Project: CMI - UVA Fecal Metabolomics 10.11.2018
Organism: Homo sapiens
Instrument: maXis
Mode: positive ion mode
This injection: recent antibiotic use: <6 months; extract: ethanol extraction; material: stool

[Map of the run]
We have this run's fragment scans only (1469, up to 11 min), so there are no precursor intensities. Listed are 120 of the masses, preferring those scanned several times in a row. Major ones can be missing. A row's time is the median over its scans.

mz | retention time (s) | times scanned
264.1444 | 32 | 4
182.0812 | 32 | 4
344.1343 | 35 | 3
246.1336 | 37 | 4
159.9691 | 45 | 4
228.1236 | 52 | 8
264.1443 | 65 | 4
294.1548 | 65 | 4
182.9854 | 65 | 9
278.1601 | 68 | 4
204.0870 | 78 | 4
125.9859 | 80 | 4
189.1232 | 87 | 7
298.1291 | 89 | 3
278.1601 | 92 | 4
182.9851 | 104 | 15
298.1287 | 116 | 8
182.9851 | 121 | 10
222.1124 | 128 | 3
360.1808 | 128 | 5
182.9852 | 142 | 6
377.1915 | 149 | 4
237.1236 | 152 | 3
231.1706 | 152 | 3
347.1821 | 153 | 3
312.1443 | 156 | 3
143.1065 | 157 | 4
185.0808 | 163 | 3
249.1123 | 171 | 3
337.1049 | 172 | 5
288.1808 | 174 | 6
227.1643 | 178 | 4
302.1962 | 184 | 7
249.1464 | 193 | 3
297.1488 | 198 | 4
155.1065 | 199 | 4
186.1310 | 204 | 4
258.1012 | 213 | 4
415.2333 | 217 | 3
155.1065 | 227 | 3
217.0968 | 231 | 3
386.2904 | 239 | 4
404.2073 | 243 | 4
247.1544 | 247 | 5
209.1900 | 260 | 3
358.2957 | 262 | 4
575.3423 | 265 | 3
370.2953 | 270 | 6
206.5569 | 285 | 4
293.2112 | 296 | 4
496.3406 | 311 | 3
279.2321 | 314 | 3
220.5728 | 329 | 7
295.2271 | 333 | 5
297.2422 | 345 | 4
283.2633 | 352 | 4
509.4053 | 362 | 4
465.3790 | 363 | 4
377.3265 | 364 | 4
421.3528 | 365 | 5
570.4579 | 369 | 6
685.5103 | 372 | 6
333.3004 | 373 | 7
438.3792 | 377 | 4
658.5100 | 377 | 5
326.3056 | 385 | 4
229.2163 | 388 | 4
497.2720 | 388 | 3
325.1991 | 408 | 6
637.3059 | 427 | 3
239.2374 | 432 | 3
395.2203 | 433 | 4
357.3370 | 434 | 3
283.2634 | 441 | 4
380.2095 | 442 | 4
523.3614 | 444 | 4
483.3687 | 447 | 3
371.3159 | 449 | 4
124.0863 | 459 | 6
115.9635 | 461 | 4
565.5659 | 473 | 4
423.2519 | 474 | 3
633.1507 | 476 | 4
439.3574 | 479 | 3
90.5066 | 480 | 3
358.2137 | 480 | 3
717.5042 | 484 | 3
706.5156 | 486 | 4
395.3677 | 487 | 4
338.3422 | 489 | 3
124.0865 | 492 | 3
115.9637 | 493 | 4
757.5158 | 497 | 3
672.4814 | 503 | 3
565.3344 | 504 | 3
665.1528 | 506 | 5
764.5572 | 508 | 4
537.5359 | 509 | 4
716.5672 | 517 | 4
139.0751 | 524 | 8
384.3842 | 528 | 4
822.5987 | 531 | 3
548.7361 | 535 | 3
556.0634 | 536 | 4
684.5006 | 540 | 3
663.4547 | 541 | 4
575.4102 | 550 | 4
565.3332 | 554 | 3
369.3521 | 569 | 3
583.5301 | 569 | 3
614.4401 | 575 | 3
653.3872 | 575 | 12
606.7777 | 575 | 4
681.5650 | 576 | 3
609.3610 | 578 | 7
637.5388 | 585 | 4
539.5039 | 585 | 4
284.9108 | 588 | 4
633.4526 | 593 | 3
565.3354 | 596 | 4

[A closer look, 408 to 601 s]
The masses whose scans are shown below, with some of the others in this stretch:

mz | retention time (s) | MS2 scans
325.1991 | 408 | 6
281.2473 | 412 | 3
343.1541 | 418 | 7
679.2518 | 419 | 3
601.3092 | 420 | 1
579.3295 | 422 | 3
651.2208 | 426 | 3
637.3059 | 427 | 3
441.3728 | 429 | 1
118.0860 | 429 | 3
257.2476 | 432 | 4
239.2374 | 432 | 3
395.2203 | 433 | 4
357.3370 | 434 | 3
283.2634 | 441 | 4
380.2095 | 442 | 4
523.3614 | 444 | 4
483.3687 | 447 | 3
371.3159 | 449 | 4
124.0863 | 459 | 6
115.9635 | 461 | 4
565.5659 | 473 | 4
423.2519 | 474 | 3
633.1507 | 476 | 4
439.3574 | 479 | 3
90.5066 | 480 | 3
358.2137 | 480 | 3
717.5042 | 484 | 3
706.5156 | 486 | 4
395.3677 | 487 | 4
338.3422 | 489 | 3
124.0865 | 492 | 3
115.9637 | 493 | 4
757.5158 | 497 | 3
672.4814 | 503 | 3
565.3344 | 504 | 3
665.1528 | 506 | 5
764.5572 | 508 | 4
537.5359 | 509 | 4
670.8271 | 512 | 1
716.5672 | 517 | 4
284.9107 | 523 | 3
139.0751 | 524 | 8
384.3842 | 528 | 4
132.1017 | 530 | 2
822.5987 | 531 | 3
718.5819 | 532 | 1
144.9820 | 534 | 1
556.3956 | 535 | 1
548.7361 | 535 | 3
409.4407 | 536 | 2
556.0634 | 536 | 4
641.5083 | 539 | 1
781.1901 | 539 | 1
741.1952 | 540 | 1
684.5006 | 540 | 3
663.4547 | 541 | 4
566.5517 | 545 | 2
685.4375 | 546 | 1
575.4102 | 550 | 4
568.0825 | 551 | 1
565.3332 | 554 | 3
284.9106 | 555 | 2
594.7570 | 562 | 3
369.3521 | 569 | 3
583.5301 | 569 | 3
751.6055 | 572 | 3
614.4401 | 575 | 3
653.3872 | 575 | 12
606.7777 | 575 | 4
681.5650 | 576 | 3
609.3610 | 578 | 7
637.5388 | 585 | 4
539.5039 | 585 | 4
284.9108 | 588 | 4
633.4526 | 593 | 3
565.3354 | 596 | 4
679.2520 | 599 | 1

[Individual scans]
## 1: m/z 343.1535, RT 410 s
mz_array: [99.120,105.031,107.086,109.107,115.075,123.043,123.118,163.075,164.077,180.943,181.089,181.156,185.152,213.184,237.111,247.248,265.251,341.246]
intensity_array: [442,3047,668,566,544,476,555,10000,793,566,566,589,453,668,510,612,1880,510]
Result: [M+H]+ of C20H22O5; a weak lead is Di(propylene glycol) dibenzoate, CC(COCC(C)OC(=O)c1ccccc1)OC(=O)c1ccccc1 or something close to it.
Chance of each structure for C20H22O5 [M+H]+: 0.42 Di(propylene glycol) dibenzoate, CC(COCC(C)OC(=O)c1ccccc1)OC(=O)c1ccccc1; 0.05 2-(2-benzoyloxypropoxy)propyl benzoate, CC(COC(=O)c1ccccc1)OCC(C)OC(=O)c1ccccc1; 0.04 3-(3-benzoyloxypropoxy)propyl benzoate, O=C(OCCCOCCCOC(=O)c1ccccc1)c1ccccc1; 0.49 not listed
Assigned peaks: 237.111 C13H17O4+; 163.075 C10H11O2+; 123.043 C7H7O2+; 115.075 C6H11O2+; 107.086 C8H11+

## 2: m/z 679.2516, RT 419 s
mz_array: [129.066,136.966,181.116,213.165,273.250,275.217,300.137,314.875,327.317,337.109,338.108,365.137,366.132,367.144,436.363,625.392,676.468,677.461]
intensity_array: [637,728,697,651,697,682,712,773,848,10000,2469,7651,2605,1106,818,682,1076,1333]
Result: Best ion formula, uncertain: C36H35N6O8+.
Assigned peaks: 366.132 C21H20NO5+; 365.137 C22H21O5+; 338.108 C27H14+•; 300.137 C21H18NO+; 129.066 C5H9N2O2+

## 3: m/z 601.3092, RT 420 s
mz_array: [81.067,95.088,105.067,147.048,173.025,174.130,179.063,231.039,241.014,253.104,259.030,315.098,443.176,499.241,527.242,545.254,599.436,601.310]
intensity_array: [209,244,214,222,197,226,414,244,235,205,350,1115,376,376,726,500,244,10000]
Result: Best ion formula, uncertain: C28H51NaO10P+. This ion alone may not settle the call.

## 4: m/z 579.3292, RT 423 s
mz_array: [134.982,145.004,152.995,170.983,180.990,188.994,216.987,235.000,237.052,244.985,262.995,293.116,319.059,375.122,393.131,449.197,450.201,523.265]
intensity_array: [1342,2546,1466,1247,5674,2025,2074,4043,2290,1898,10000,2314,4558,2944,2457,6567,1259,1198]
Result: Best ion formula, uncertain: C28H52O10P+.
Assigned peaks: 523.265 C24H44O10P+ (loss of C4H8); 393.131 C16H26O9P+; 293.116 C19H17O3+; 262.995 C8H8O8P+; 244.985 C8H6O7P+; 237.052 C8H14O6P+; 235.000 C7H8O7P+; 188.994 C6H6O5P+; 180.990 C4H6O6P+; 170.983 C6H4O4P+; 152.995 C3H6O5P+

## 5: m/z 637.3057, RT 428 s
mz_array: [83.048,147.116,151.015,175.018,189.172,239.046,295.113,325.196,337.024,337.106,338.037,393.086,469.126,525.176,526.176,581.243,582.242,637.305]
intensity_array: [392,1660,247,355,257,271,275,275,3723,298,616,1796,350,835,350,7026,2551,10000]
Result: Best ion formula, uncertain: C33H51O8P2+.
Chance of each structure for C33H50O8P2 [M+H]+: 0.47 CC(C)(C)c1ccc(OP2(=O)OCC3(CO2)COP(=O)(Oc2ccc(C(C)(C)C)cc2C(C)(C)C)OC3)c(C(C)(C)C)c1; 0.53 not listed
Assigned peaks: 637.305 C33H51O8P2+ (precursor); 581.243 C29H43O8P2+ (loss of C4H8); 393.086 C15H23O8P2+; 337.106 C20H17O5+; 337.024 C11H15O8P2+; 147.116 C11H15+; 83.048 C5H7O+

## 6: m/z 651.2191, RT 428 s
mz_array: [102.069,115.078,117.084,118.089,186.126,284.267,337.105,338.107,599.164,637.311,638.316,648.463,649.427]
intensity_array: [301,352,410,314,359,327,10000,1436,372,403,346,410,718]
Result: Composition C36H36NaO10+; not identified further. This scan alone may not settle the call.
Assigned peaks: 337.105 C18H18NaO5+

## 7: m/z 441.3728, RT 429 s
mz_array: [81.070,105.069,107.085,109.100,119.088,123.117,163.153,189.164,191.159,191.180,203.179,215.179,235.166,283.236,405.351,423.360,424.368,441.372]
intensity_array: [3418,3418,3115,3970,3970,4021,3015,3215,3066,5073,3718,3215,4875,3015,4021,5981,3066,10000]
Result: Composition C30H49O2+; not identified further. Much of the strong signal is not assigned to this ion.

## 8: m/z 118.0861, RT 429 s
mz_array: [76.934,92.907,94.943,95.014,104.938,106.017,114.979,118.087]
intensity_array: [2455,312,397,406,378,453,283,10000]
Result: Composition C5H12NO2+; not identified further. This scan alone may not settle the call.

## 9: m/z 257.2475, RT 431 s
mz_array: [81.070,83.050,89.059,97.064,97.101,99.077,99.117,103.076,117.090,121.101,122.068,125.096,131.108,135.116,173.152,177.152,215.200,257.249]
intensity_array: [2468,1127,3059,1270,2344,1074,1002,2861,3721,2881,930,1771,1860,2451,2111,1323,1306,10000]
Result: Losses from the precursor: C3H6 to 215.200. By mass alone: 97.101 C7H13+. Formula: undetermined. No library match.

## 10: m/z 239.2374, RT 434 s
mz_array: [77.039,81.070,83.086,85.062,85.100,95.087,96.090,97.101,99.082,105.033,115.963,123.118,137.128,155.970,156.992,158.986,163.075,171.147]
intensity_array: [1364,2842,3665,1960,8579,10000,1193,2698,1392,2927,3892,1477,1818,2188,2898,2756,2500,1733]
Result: Composition C16H31O+; not identified further. This scan alone may not settle the call. Much of the strong signal is not assigned to this ion.

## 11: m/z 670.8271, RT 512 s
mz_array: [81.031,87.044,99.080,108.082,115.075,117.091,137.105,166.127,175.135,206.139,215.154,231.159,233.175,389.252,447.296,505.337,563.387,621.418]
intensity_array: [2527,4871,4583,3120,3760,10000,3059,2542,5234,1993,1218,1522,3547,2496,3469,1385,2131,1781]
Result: By mass alone: 117.091 C6H13O2+, 115.075 C6H11O2+, 99.080 C6H11O+, 87.044 C4H7O2+. Formula: undetermined. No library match.

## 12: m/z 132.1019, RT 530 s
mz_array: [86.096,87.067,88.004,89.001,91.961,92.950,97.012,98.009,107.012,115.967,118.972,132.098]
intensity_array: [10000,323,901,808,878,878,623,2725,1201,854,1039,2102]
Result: Ion C6H14NO2+, likely [M+H]+ of C6H13NO2; structure open. Likely class: Carboxylic acids and derivatives. This scan alone may not settle the call.
Chance of each structure for C6H13NO2 [M+H]+: 0.12 Leucine, CC(C)CC(N)C(=O)O; 0.06 Isoleucine, CCC(C)C(N)C(=O)O; 0.04 Norleucine, CCCCC(N)C(=O)O; 0.78 not listed
Assigned peaks: 86.096 C5H12N+ (loss of CH2O2)

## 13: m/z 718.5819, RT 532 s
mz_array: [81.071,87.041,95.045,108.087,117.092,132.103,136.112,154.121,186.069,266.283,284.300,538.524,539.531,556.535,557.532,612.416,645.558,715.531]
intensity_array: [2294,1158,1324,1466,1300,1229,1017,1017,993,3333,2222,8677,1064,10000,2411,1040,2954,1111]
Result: Composition C40H80NO9+; not identified further. This scan alone may not settle the call.

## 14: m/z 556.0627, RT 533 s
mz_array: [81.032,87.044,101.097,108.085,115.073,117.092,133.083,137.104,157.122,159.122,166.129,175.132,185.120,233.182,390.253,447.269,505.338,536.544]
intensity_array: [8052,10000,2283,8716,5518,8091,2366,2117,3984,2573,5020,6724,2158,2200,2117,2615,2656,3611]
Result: Best ion formula, uncertain: C22H18Cl2F6N3O3+.

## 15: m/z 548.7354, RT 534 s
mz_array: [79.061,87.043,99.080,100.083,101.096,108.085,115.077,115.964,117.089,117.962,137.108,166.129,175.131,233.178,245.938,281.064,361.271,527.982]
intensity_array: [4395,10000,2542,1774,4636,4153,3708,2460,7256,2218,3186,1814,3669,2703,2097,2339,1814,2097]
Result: By mass alone: 101.096 C6H13O+, 99.080 C6H11O+. Formula: undetermined. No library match.

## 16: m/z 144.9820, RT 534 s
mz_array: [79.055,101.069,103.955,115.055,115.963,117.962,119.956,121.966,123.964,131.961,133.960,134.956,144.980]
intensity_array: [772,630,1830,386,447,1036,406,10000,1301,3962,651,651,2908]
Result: Reads as inorganic or metal-containing ion.

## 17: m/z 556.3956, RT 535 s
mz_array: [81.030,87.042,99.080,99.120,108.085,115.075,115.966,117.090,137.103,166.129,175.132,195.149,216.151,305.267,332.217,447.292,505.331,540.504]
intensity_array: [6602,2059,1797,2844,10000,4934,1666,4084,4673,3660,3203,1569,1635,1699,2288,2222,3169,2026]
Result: By mass alone: 99.080 C6H11O+. Formula: undetermined. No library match.

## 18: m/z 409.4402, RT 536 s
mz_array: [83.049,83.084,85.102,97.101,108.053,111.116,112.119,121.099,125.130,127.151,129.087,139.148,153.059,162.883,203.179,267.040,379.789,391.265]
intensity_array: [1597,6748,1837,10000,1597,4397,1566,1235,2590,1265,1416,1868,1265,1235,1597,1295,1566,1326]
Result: Tentatively the lipid FOH 28:1 (C28H56O, [M+H]+). Much of the strong signal is not assigned to this ion.

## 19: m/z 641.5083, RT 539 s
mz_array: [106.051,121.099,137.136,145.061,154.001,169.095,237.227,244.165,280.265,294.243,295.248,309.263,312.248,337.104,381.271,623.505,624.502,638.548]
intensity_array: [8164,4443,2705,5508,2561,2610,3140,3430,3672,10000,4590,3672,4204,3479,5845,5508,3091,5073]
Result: Composition C36H69N2O7+; not identified further. This scan alone may not settle the call.

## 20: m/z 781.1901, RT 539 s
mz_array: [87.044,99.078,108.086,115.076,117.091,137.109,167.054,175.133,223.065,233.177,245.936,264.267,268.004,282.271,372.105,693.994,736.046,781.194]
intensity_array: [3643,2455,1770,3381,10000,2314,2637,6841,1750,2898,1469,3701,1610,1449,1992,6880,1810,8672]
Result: By mass alone: 117.091 C6H13O2+, 87.044 C4H7O2+. Formula: undetermined. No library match.

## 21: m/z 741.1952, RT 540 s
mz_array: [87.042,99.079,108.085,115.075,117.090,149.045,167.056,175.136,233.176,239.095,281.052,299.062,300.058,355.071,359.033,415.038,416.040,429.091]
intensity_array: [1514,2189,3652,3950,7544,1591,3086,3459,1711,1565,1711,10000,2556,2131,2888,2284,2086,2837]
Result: By mass alone: 149.045 C6H5N4O+, 117.090 C6H13O2+, 115.075 C6H11O2+. Formula: undetermined. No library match.

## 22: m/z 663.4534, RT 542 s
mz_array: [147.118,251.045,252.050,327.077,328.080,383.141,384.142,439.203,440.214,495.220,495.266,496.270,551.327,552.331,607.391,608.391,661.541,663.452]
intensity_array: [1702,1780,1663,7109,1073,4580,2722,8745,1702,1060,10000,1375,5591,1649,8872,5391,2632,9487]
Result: Likely Tris(2,4-di-tert-butylphenyl)phosphate, CC(C)(C)c1ccc(OP(=O)(Oc2ccc(C(C)(C)C)cc2C(C)(C)C)Oc2ccc(C(C)(C)C)cc2C(C)(C)C)c(C(C)(C)C)c1 (C42H63O4P, [M+H]+). Likely class: Organic phosphoric acids and derivatives.
Chance of each structure for C42H63O4P [M+H]+: 0.80 Tris(2,4-di-tert-butylphenyl)phosphate, CC(C)(C)c1ccc(OP(=O)(Oc2ccc(C(C)(C)C)cc2C(C)(C)C)Oc2ccc(C(C)(C)C)cc2C(C)(C)C)c(C(C)(C)C)c1; 0.20 not listed
Assigned peaks: 663.452 C42H64O4P+ (precursor); 607.391 C38H56O4P+ (loss of C4H8); 551.327 C34H48O4P+; 495.266 C30H40O4P+; 439.203 C26H32O4P+; 383.141 C22H24O4P+; 327.077 C18H16O4P+; 147.118 C11H15+

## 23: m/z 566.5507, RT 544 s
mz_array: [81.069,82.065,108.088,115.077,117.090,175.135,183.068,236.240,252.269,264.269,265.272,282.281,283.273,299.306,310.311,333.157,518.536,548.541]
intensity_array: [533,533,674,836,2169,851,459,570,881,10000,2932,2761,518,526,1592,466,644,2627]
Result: Likely the lipid Cer 36:1;O2 (C36H71NO3, [M+H]+).
Assigned peaks: 548.541 C36H70NO2+ (loss of H2O); 264.269 C18H34N+; 252.269 C17H34N+; 117.090 C6H13O2+; 82.065 C5H8N+; 81.069 C6H9+

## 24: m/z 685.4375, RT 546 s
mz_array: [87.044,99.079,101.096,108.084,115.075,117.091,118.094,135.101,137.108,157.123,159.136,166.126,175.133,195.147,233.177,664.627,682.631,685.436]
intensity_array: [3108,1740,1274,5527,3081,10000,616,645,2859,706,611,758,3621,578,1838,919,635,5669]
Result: Comes out with scan 22, and together they fit one molecule, C42H63O4P, as [M+H]+ there and [M+Na]+ here. That would make the ion C42H63NaO4P+.

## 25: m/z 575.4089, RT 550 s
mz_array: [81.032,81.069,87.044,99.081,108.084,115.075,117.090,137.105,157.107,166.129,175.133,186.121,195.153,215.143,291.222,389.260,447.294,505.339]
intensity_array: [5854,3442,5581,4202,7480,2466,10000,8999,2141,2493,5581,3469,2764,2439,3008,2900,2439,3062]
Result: By mass alone: 115.075 C6H11O2+, 99.081 C6H11O+, 87.044 C4H7O2+, 81.069 C6H9+. Formula: undetermined. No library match.

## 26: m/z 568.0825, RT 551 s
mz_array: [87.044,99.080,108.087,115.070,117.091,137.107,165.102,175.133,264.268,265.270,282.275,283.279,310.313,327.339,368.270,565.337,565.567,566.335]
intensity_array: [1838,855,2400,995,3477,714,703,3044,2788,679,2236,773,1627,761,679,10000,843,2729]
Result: By mass alone: 165.102 C9H13N2O+, 137.107 C8H13N2+, 117.091 C6H13O2+, 99.080 C6H11O+, 87.044 C4H7O2+. Formula: undetermined. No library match.

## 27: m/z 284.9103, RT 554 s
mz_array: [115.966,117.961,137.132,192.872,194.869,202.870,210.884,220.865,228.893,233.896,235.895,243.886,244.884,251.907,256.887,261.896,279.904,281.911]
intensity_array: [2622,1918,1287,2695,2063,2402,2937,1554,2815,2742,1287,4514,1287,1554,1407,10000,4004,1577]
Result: Reads as inorganic or metal-containing ion.

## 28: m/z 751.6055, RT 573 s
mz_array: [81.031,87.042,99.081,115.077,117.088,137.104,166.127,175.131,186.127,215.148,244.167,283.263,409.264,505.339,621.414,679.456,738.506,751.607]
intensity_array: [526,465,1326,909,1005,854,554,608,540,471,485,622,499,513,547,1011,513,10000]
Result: By mass alone: 99.081 C6H11O+. Formula: undetermined. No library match.

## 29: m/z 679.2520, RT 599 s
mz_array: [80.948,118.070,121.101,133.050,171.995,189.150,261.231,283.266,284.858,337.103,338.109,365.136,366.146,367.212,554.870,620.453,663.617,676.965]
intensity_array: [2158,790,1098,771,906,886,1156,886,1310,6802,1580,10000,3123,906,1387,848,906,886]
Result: By mass alone: 133.050 C5H9O4+, 121.101 C9H13+. Formula: undetermined. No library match.

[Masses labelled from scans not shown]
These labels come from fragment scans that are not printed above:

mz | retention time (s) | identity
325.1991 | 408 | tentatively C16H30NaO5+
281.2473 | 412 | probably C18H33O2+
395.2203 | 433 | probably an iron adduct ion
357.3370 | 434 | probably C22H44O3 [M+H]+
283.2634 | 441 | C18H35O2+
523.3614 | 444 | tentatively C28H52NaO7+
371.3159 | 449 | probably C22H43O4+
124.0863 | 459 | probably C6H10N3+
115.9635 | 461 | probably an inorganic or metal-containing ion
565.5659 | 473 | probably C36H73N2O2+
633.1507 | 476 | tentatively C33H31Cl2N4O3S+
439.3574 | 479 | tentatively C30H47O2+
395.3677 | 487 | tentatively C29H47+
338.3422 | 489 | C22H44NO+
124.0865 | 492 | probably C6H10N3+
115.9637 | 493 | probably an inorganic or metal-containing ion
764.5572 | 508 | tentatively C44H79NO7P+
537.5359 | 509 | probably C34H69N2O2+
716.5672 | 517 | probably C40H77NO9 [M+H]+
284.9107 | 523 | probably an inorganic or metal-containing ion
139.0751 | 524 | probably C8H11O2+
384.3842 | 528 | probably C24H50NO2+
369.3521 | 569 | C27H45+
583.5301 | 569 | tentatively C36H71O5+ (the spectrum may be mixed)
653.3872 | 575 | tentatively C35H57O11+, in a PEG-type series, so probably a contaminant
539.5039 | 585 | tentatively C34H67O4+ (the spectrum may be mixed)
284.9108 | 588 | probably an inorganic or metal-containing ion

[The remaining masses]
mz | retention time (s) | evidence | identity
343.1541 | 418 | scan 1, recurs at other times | tentatively Di(propylene glycol) dibenzoate or an isomer, C20H22O5 [M+H]+, usually a lab contaminant (perhaps background, or a peak's tail)
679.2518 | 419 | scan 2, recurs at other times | tentatively C36H35N6O8+ (perhaps background, or a peak's tail)
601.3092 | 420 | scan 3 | tentatively C28H51NaO10P+
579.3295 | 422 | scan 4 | tentatively C28H52O10P+
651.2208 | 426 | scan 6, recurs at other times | probably C36H36NaO10+ (perhaps background, or a peak's tail)
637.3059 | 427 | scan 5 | tentatively C33H51O8P2+
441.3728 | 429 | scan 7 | probably C30H49O2+ (the spectrum may be mixed)
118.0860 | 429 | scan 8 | probably C5H12NO2+
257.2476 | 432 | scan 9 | not assigned
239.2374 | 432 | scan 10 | probably C16H31O+ (the spectrum may be mixed)
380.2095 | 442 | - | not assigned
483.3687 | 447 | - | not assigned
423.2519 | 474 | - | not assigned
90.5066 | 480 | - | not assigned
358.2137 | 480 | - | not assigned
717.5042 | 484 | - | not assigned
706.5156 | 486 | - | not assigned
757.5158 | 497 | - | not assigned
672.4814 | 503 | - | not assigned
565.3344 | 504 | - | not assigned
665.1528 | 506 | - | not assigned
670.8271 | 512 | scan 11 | not assigned
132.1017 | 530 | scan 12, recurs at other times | probably C6H13NO2 [M+H]+ (perhaps background, or a peak's tail)
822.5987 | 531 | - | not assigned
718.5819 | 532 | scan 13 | probably C40H80NO9+
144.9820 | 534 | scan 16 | probably an inorganic or metal-containing ion
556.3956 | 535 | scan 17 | not assigned
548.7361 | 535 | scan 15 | not assigned
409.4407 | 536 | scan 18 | tentatively FOH 28:1, C28H56O [M+H]+ (the spectrum may be mixed)
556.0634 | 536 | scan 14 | tentatively C22H18Cl2F6N3O3+
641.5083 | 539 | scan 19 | probably C36H69N2O7+
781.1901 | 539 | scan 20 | not assigned
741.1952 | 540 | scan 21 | not assigned
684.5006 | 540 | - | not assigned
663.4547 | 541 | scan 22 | likely Tris(2,4-di-tert-butylphenyl)phosphate, C42H63O4P [M+H]+, usually a lab contaminant
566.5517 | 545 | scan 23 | likely Cer 36:1;O2, C36H71NO3 [M+H]+
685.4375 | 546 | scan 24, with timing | probably [M+Na]+ of the molecule that gives 663.4547 (likely Tris(2,4-di-tert-butylphenyl)phosphate), usually a lab contaminant
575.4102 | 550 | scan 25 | not assigned
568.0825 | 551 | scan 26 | not assigned
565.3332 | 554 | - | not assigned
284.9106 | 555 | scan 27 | probably an inorganic or metal-containing ion
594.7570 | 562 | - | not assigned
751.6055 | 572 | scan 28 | not assigned
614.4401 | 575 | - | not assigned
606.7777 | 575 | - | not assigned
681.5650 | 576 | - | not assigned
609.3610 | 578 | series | likely an ethoxylated polymer, one of a series with steps of C2H4O
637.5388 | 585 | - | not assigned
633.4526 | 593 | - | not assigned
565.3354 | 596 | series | likely an ethoxylated polymer, one of a series with steps of C2H4O
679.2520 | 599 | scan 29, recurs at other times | not assigned (perhaps background, or a peak's tail)

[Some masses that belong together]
- At 541 s, 2 masses probably come from one molecule, likely Tris(2,4-di-tert-butylphenyl)phosphate (C42H63O4P), usually a lab contaminant: 663.4547 [M+H]+ and 685.4375 [M+Na]+.